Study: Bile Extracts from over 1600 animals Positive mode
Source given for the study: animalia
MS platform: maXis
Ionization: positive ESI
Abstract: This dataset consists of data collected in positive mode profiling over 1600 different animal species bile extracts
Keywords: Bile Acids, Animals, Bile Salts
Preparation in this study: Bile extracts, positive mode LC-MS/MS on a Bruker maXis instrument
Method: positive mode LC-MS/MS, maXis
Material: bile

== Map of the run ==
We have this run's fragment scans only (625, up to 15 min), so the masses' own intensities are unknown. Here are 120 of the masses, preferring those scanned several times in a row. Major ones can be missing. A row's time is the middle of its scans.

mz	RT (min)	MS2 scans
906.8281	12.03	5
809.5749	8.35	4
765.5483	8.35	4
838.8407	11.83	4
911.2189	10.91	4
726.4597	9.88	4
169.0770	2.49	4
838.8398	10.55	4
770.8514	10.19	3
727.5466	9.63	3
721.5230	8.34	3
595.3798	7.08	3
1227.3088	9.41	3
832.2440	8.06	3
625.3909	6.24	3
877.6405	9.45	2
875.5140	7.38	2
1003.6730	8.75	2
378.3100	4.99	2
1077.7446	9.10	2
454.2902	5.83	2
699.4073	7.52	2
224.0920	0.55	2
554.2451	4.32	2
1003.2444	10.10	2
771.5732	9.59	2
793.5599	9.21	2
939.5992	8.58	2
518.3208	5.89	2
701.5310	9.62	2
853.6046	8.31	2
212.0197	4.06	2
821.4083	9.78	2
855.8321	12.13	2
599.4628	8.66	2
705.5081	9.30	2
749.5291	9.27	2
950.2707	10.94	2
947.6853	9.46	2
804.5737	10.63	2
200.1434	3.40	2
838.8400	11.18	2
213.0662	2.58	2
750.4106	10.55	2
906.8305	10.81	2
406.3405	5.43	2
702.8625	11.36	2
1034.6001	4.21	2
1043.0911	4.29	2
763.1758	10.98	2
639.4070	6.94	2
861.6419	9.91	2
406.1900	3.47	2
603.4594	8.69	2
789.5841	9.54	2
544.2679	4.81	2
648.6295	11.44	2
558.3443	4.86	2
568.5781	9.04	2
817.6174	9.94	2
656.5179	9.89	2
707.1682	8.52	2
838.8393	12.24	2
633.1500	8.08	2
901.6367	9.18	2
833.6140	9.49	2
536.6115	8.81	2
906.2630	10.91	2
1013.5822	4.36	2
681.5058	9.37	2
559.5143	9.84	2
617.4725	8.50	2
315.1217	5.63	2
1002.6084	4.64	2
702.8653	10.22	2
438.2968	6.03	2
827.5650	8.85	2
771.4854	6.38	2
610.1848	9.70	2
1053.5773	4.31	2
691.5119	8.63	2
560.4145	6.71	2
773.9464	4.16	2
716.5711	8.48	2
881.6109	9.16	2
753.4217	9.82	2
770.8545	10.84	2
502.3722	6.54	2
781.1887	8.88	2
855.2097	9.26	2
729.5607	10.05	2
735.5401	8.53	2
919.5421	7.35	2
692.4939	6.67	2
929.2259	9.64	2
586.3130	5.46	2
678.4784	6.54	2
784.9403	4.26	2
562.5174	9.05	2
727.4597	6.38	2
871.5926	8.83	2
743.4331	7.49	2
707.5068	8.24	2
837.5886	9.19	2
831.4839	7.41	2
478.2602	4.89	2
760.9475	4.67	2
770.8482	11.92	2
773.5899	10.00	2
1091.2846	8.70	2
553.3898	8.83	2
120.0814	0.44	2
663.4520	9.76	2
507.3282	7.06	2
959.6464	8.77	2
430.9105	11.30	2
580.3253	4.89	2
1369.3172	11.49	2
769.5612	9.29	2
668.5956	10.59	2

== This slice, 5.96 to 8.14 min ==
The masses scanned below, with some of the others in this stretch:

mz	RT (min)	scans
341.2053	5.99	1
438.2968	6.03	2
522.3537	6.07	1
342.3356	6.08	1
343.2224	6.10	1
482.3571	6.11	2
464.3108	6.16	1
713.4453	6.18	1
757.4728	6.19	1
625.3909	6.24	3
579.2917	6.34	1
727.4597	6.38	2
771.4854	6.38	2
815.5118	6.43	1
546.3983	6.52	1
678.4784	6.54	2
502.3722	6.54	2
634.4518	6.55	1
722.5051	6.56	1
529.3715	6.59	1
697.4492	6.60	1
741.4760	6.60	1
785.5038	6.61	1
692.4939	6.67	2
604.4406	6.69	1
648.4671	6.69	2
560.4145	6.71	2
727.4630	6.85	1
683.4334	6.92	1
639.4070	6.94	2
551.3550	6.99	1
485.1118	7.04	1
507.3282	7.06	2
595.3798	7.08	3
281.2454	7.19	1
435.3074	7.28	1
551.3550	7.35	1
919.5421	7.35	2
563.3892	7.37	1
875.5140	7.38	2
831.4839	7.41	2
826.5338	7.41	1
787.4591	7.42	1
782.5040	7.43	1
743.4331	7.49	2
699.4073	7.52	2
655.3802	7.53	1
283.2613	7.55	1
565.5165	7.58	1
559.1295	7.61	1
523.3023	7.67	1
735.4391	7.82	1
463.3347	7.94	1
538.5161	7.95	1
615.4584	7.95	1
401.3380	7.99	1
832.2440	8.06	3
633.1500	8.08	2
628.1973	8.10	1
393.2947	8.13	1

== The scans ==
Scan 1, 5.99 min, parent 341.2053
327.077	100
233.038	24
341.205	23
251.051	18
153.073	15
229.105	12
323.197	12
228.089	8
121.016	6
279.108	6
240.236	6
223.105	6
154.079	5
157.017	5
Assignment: Ion formula probably C20H30NaO3+. Another ion of the same compound would help confirm this. Some main peaks are unassigned, so the spectrum may be mixed.

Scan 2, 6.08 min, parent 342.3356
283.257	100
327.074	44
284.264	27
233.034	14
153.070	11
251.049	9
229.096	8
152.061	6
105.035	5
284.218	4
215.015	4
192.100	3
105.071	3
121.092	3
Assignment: Ion formula probably C21H44NO2+. Some main peaks are unassigned, so the spectrum may be mixed.

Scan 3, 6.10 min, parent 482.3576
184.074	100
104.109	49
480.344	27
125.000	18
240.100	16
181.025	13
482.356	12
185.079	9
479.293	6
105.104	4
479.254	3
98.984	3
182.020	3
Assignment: Likely the lipid LPC O-16:0 (C24H52NO6P, [M+H]+).
Peaks: 482.356 = precursor; 181.025 = C5H10O5P+; 125.000 = C2H6O4P+; 104.109 = C5H14NO+

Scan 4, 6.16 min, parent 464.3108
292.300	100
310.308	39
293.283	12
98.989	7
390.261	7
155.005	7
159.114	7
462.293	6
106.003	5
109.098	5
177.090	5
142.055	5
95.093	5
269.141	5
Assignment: Ion C23H47NO6P+, likely [M+H]+ of C23H46NO6P; structure open. Class: Glycerophospholipids.
Peaks: 310.308 = C20H40NO+; 293.283 = C20H37O+; 292.300 = C20H38N+; 177.090 = C11H13O2+

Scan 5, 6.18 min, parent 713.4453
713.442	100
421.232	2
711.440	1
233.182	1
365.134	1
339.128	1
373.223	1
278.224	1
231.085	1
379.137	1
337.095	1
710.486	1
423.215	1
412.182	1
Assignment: Ion formula probably C36H66NaO12+. Another ion of the same compound would help confirm this.
Peaks: 713.442 = precursor; 423.215 = C17H36NaO10+

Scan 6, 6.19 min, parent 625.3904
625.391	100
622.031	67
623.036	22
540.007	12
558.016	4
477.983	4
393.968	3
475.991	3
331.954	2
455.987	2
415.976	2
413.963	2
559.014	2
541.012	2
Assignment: Composition C32H58NaO10+; not identified further. Another ion of the same compound would help confirm this.

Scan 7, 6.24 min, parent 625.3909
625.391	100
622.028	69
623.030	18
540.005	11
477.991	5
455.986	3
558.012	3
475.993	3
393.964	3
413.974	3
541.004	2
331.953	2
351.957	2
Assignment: Ion formula probably C32H58NaO10+. Another ion of the same compound would help confirm this.

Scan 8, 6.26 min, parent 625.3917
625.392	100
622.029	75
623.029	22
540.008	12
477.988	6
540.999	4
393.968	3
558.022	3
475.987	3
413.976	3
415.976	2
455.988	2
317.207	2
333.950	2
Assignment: Ion formula probably C32H58NaO10+. Another ion of the same compound would help confirm this. Some main peaks are unassigned, so the spectrum may be mixed.

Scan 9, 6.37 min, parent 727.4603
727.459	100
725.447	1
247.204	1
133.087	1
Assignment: Ion C37H68NaO12+, likely [M+Na]+ of C37H68O12; structure open. Another ion of the same compound would help confirm this.
Peaks: 727.459 = precursor; 133.087 = C6H13O3+

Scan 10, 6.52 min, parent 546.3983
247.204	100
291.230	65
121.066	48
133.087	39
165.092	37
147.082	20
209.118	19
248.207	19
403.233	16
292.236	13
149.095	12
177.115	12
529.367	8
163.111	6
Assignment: Tentatively CCCCCCCCCc1ccc(OCCOCCOCCOCCOCCOCCOCCO)cc1 or a related isomer (C29H52O8, [M+NH4]+).
Chance of each structure for C29H52O8 [M+NH4]+: CCCCCCCCCc1ccc(OCCOCCOCCOCCOCCOCCOCCO)cc1 (0.21); CCCCCCC(C)(C)c1ccc(OCCOCCOCCOCCOCCOCCOCCO)cc1 (0.17); not listed (0.62)
Peaks: 529.367 = C29H53O8+ (NH3 lost); 403.233 = C20H35O8+; 291.230 = C19H31O2+; 247.204 = C17H27O+; 209.118 = C12H17O3+; 165.092 = C10H13O2+; 163.111 = C11H15O+; 149.095 = C10H13O+; 147.082 = C10H11O+; 121.066 = C8H9O+

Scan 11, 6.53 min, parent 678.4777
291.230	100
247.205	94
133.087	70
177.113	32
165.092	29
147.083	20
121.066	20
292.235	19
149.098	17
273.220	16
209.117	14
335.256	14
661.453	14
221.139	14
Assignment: Tentatively CCCCCCCCCc1ccc(OCCOCCOCCOCCOCCOCCOCCOCCOCCOCCO)cc1 or a related isomer (C35H64O11, [M+NH4]+).
Chance of each structure for C35H64O11 [M+NH4]+: CCCCCCCCCc1ccc(OCCOCCOCCOCCOCCOCCOCCOCCOCCOCCO)cc1 (0.27); CCCCCCC(C)(C)c1ccc(OCCOCCOCCOCCOCCOCCOCCOCCOCCOCCO)cc1 (0.16); CC(C)CC(C)CC(C)c1ccc(OCCOCCOCCOCCOCCOCCOCCOCCOCCOCCO)cc1 (0.04); not listed (0.53)
Peaks: 661.453 = C35H65O11+ (NH3 lost); 335.256 = C21H35O3+; 291.230 = C19H31O2+; 273.220 = C19H29O+; 247.205 = C17H27O+; 221.139 = C10H21O5+; 209.117 = C12H17O3+; 177.113 = C8H17O4+; 165.092 = C10H13O2+; 149.098 = C10H13O+; 133.087 = C6H13O3+; 121.066 = C8H9O+

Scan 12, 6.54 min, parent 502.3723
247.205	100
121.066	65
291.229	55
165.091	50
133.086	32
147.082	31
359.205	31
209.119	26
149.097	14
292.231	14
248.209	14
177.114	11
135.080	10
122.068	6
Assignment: Tentatively CCCCCCCCCc1ccc(OCCOCCOCCOCCOCCOCCO)cc1 or a related isomer (C27H48O7, [M+NH4]+). Class: Benzene and substituted derivatives.
Chance of each structure for C27H48O7 [M+NH4]+: CCCCCCCCCc1ccc(OCCOCCOCCOCCOCCOCCO)cc1 (0.37); CCCCCCC(C)(C)c1ccc(OCCOCCOCCOCCOCCOCCO)cc1 (0.29); CCC(C)CCC(CC)c1ccc(OCCOCCOCCOCCOCCOCCO)cc1 (0.04); not listed (0.30)
Peaks: 359.205 = C18H31O7+; 247.205 = C17H27O+; 209.119 = C12H17O3+; 165.091 = C10H13O2+; 149.097 = C10H13O+; 135.080 = C9H11O+; 121.066 = C8H9O+

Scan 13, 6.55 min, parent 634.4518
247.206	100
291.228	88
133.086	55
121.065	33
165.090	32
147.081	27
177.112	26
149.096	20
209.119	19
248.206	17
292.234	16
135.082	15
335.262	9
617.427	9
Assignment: Tentatively Nonoxynol-9, CCCCCCCCCc1ccc(OCCOCCOCCOCCOCCOCCOCCOCCOCCO)cc1 (C33H60O10, [M+NH4]+). Class: Phenol ethers.
Chance of each structure for C33H60O10 [M+NH4]+: Nonoxynol-9, CCCCCCCCCc1ccc(OCCOCCOCCOCCOCCOCCOCCOCCOCCO)cc1 (0.52); CCC(C)CCC(CC)c1ccc(OCCOCCOCCOCCOCCOCCOCCOCCOCCO)cc1 (0.07); CCC(C)CC(C)(CC)c1ccc(OCCOCCOCCOCCOCCOCCOCCOCCOCCO)cc1 (0.06); CCCCCCC(C)(C)c1ccc(OCCOCCOCCOCCOCCOCCOCCOCCOCCO)cc1 (0.05); not listed (0.30)
Peaks: 617.427 = C33H61O10+ (NH3 lost); 291.228 = C19H31O2+; 247.206 = C17H27O+; 177.112 = C8H17O4+; 165.090 = C10H13O2+; 149.096 = C10H13O+; 147.081 = C10H11O+; 135.082 = C9H11O+; 133.086 = C6H13O3+; 121.065 = C8H9O+

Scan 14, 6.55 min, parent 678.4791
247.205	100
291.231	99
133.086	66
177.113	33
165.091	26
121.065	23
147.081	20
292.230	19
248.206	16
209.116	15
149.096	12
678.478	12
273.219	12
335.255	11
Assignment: Tentatively CCCCCCCCCc1ccc(OCCOCCOCCOCCOCCOCCOCCOCCOCCOCCO)cc1 or a related isomer (C35H64O11, [M+NH4]+).
Chance of each structure for C35H64O11 [M+NH4]+: CCCCCCCCCc1ccc(OCCOCCOCCOCCOCCOCCOCCOCCOCCOCCO)cc1 (0.27); CCCCCCC(C)(C)c1ccc(OCCOCCOCCOCCOCCOCCOCCOCCOCCOCCO)cc1 (0.16); CC(C)CC(C)CC(C)c1ccc(OCCOCCOCCOCCOCCOCCOCCOCCOCCOCCO)cc1 (0.04); not listed (0.53)
Peaks: 678.478 = precursor; 335.255 = C21H35O3+; 292.230 = C18H30NO2+; 291.231 = C19H31O2+; 273.219 = C19H29O+; 247.205 = C17H27O+; 209.116 = C12H17O3+; 177.113 = C8H17O4+; 165.091 = C10H13O2+; 149.096 = C10H13O+; 147.081 = C10H11O+; 133.086 = C6H13O3+; 121.065 = C8H9O+

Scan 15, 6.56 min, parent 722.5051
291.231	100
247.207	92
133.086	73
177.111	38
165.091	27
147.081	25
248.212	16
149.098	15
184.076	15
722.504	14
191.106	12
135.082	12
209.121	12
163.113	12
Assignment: Tentatively CCCCCCCCCc1ccc(OCCOCCOCCOCCOCCOCCOCCOCCOCCOCCOCCO)cc1 or a related isomer (C37H68O12, [M+NH4]+). Class: Phenol ethers.
Chance of each structure for C37H68O12 [M+NH4]+: CCCCCCCCCc1ccc(OCCOCCOCCOCCOCCOCCOCCOCCOCCOCCOCCO)cc1 (0.39); CCCCCCC(C)(C)c1ccc(OCCOCCOCCOCCOCCOCCOCCOCCOCCOCCOCCO)cc1 (0.05); CCC(C)CCC(CC)c1ccc(OCCOCCOCCOCCOCCOCCOCCOCCOCCOCCOCCO)cc1 (0.05); CCCCCC(C)(CC)c1ccc(OCCOCCOCCOCCOCCOCCOCCOCCOCCOCCOCCO)cc1 (0.04); not listed (0.47)
Peaks: 722.504 = precursor; 291.231 = C19H31O2+; 247.207 = C17H27O+; 191.106 = C12H15O2+; 184.076 = C12H10NO+; 177.111 = C8H17O4+; 165.091 = C10H13O2+; 163.113 = C11H15O+; 147.081 = C10H11O+; 133.086 = C6H13O3+

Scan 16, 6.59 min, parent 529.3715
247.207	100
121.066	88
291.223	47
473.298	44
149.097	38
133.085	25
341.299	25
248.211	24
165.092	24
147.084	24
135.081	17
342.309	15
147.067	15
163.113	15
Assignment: Elutes with scan 10, and together they fit one molecule, C29H52O8, as [M+NH4]+ there and [M+H]+ here. The ion is then C29H53O8+.
Chance of each structure for C29H52O8 [M+H]+: CCCCCCCCCc1ccc(OCCOCCOCCOCCOCCOCCOCCO)cc1 (0.15); CCCCCCC(C)(C)c1ccc(OCCOCCOCCOCCOCCOCCOCCO)cc1 (0.03); CCCCCCCCCc1ccccc1OCCOCCOCCOCCOCCOCCOCCO (0.03); not listed (0.79)
Peaks: 247.207 = C17H27O+; 165.092 = C10H13O2+; 163.113 = C11H15O+; 149.097 = C10H13O+; 147.067 = C6H11O4+; 135.081 = C9H11O+; 121.066 = C8H9O+

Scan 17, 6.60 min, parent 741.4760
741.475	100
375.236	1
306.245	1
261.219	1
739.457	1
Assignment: Ion formula probably C38H70NaO12+. Another ion of the same compound would help confirm this.

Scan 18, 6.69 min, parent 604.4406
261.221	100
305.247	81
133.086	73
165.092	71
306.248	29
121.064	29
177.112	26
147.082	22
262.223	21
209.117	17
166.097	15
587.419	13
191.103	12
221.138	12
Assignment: Ion C32H62NO9+, likely [M+NH4]+ of C32H58O9; structure open.
Chance of each structure for C32H58O9 [M+NH4]+: CCCCCCCCCCc1ccc(OCCOCCOCCOCCOCCOCCOCCOCCO)cc1 (in silico) (0.07); CCCCCCCC(C)(C)c1ccc(OCCOCCOCCOCCOCCOCCOCCOCCO)cc1 (in silico) (0.04); not listed (0.89)
Peaks: 587.419 = C32H59O9+ (NH3 lost); 305.247 = C20H33O2+; 261.221 = C18H29O+; 209.117 = C12H17O3+; 165.092 = C10H13O2+; 121.064 = C8H9O+

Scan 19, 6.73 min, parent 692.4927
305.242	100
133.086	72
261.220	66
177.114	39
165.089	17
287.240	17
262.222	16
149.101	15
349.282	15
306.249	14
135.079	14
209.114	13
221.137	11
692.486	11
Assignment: Composition C36H70NO11+; not identified further.
Peaks: 692.486 = precursor; 287.240 = C20H31O+; 261.220 = C18H29O+; 221.137 = C10H21O5+; 135.079 = C9H11O+; 133.086 = C6H13O3+

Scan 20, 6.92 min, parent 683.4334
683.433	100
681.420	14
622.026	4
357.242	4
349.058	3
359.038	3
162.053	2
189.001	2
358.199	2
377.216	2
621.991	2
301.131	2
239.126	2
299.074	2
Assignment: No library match. Tentative formulas, best first: C37H63O11+, score 0.12.

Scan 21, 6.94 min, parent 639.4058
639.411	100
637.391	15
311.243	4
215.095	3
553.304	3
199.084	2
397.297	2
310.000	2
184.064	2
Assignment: Ion formula probably C33H60NaO10+. Another ion of the same compound would help confirm this.

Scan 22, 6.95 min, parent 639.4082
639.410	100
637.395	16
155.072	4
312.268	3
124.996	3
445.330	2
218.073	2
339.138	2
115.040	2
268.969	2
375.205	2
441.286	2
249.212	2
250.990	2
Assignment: Ion formula probably C33H60NaO10+. Another ion of the same compound would help confirm this.

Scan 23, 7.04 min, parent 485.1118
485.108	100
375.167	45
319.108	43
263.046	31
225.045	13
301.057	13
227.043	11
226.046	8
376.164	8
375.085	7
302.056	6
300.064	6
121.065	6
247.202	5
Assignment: Ion formula probably C23H21F3N2NaO3S+. Another ion of the same compound would help confirm this.

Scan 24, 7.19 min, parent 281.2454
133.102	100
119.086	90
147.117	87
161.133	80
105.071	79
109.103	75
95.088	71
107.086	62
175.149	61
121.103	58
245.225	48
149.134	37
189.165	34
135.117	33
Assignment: Ion formula probably C18H33O2+. This scan alone may not settle the call.
Peaks: 245.225 = C18H29+ (2 H2O lost); 147.117 = C11H15+; 135.117 = C10H15+; 133.102 = C10H13+; 119.086 = C9H11+; 109.103 = C8H13+; 107.086 = C8H11+; 105.071 = C8H9+

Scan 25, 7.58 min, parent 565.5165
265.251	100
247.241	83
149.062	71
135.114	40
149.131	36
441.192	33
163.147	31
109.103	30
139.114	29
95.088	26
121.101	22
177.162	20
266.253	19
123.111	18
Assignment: Ion formula probably C36H69O4+. Class: Fatty Acyls.
Peaks: 265.251 = C18H33O+; 247.241 = C18H31+; 177.162 = C13H21+; 163.147 = C12H19+; 149.131 = C11H17+; 121.101 = C9H13+; 109.103 = C8H13+

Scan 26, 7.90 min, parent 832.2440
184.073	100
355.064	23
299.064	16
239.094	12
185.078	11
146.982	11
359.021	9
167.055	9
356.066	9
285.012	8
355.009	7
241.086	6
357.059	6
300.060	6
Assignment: Likely siloxane background ion.

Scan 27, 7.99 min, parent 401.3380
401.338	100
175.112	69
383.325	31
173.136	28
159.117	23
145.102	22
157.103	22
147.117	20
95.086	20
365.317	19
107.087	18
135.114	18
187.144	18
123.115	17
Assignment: Composition C27H45O2+; not identified further.

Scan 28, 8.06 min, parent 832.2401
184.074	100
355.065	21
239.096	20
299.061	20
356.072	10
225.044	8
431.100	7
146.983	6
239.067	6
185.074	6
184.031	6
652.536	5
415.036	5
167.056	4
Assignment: Likely siloxane background ion.

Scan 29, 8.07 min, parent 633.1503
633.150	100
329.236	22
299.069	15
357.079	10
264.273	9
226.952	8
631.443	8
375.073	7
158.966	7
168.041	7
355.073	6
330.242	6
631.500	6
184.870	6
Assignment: Likely siloxane background ion. This scan alone may not settle the call.

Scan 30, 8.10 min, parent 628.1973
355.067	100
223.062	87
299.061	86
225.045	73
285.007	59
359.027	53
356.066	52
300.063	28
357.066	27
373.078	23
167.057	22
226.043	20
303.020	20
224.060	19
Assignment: Likely siloxane background ion.

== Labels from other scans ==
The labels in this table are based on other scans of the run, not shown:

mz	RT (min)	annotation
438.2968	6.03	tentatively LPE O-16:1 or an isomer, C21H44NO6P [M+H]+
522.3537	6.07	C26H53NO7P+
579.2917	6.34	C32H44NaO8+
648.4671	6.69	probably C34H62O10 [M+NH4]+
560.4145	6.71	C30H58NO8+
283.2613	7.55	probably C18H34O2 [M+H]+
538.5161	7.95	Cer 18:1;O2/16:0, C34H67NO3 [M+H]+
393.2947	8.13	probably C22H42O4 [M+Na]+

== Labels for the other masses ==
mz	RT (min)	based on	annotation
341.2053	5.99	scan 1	tentatively C20H30NaO3+ (the spectrum may be mixed)
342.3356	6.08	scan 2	tentatively C21H44NO2+ (the spectrum may be mixed)
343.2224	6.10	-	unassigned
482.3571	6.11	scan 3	likely LPC O-16:0, C24H52NO6P [M+H]+
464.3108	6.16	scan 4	probably C23H46NO6P [M+H]+
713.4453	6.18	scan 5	tentatively C36H66NaO12+
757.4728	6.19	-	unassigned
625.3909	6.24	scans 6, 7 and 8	probably C32H58NaO10+
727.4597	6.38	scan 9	probably C37H68O12 [M+Na]+, in a PEG-type series, so probably a contaminant
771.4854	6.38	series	probably an ethoxylated polymer, one of a series 44.026 Da apart in neutral mass
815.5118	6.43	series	probably an ethoxylated polymer, one of a series 44.026 Da apart in neutral mass
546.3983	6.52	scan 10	tentatively CCCCCCCCCc1ccc(OCCOCCOCCOCCOCCOCCOCCO)cc1 or an isomer, C29H52O8 [M+NH4]+, usually a lab contaminant
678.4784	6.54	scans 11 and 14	tentatively CCCCCCCCCc1ccc(OCCOCCOCCOCCOCCOCCOCCOCCOCCOCCO)cc1 or an isomer, C35H64O11 [M+NH4]+, usually a lab contaminant
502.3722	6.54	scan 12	tentatively CCCCCCCCCc1ccc(OCCOCCOCCOCCOCCOCCO)cc1 or an isomer, C27H48O7 [M+NH4]+, usually a lab contaminant
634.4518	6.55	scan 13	tentatively Nonoxynol-9, C33H60O10 [M+NH4]+, usually a lab contaminant
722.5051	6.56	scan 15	tentatively CCCCCCCCCc1ccc(OCCOCCOCCOCCOCCOCCOCCOCCOCCOCCOCCO)cc1 or an isomer, C37H68O12 [M+NH4]+, usually a lab contaminant
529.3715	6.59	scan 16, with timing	probably [M+H]+ of the molecule that gives 546.3983 (tentatively CCCCCCCCCc1ccc(OCCOCCOCCOCCOCCOCCOCCO)cc1 or an isomer), usually a lab contaminant
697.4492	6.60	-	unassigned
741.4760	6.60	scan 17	tentatively C38H70NaO12+
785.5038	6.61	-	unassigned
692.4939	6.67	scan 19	C36H70NO11+
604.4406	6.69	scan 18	probably C32H58O9 [M+NH4]+
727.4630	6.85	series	probably an ethoxylated polymer, one of a series 44.026 Da apart in neutral mass
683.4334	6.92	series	probably an ethoxylated polymer, one of a series 44.026 Da apart in neutral mass
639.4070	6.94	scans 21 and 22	tentatively C33H60NaO10+, in a PEG-type series, so probably a contaminant
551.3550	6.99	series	probably an ethoxylated polymer, one of a series 44.026 Da apart in neutral mass
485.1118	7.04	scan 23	tentatively C23H21F3N2NaO3S+
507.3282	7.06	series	probably an ethoxylated polymer, one of a series 44.026 Da apart in neutral mass
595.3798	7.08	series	probably an ethoxylated polymer, one of a series 44.026 Da apart in neutral mass
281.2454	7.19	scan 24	tentatively C18H33O2+
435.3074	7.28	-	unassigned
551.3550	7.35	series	probably an ethoxylated polymer, one of a series 44.026 Da apart in neutral mass
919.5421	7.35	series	probably an ethoxylated polymer, one of a series 44.026 Da apart in neutral mass
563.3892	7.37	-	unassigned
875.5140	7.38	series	probably an ethoxylated polymer, one of a series 44.026 Da apart in neutral mass
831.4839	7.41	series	probably an ethoxylated polymer, one of a series 44.026 Da apart in neutral mass
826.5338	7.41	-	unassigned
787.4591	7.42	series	probably an ethoxylated polymer, one of a series 44.026 Da apart in neutral mass
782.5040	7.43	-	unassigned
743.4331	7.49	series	probably an ethoxylated polymer, one of a series 44.026 Da apart in neutral mass
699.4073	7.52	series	probably an ethoxylated polymer, one of a series 44.026 Da apart in neutral mass
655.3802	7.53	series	probably an ethoxylated polymer, one of a series 44.026 Da apart in neutral mass
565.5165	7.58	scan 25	tentatively C36H69O4+
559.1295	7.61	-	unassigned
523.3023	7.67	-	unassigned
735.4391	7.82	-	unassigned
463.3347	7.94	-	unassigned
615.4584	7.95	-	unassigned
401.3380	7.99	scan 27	probably C27H45O2+
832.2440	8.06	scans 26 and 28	probably a siloxane background ion
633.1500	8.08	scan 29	probably a siloxane background ion
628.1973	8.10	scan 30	probably a siloxane background ion

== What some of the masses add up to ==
- At 6.52 min, 2 masses probably come from one molecule, tentatively CCCCCCCCCc1ccc(OCCOCCOCCOCCOCCOCCOCCO)cc1 or an isomer (C29H52O8), usually a lab contaminant: 546.3983 [M+NH4]+ and 529.3715 [M+H]+.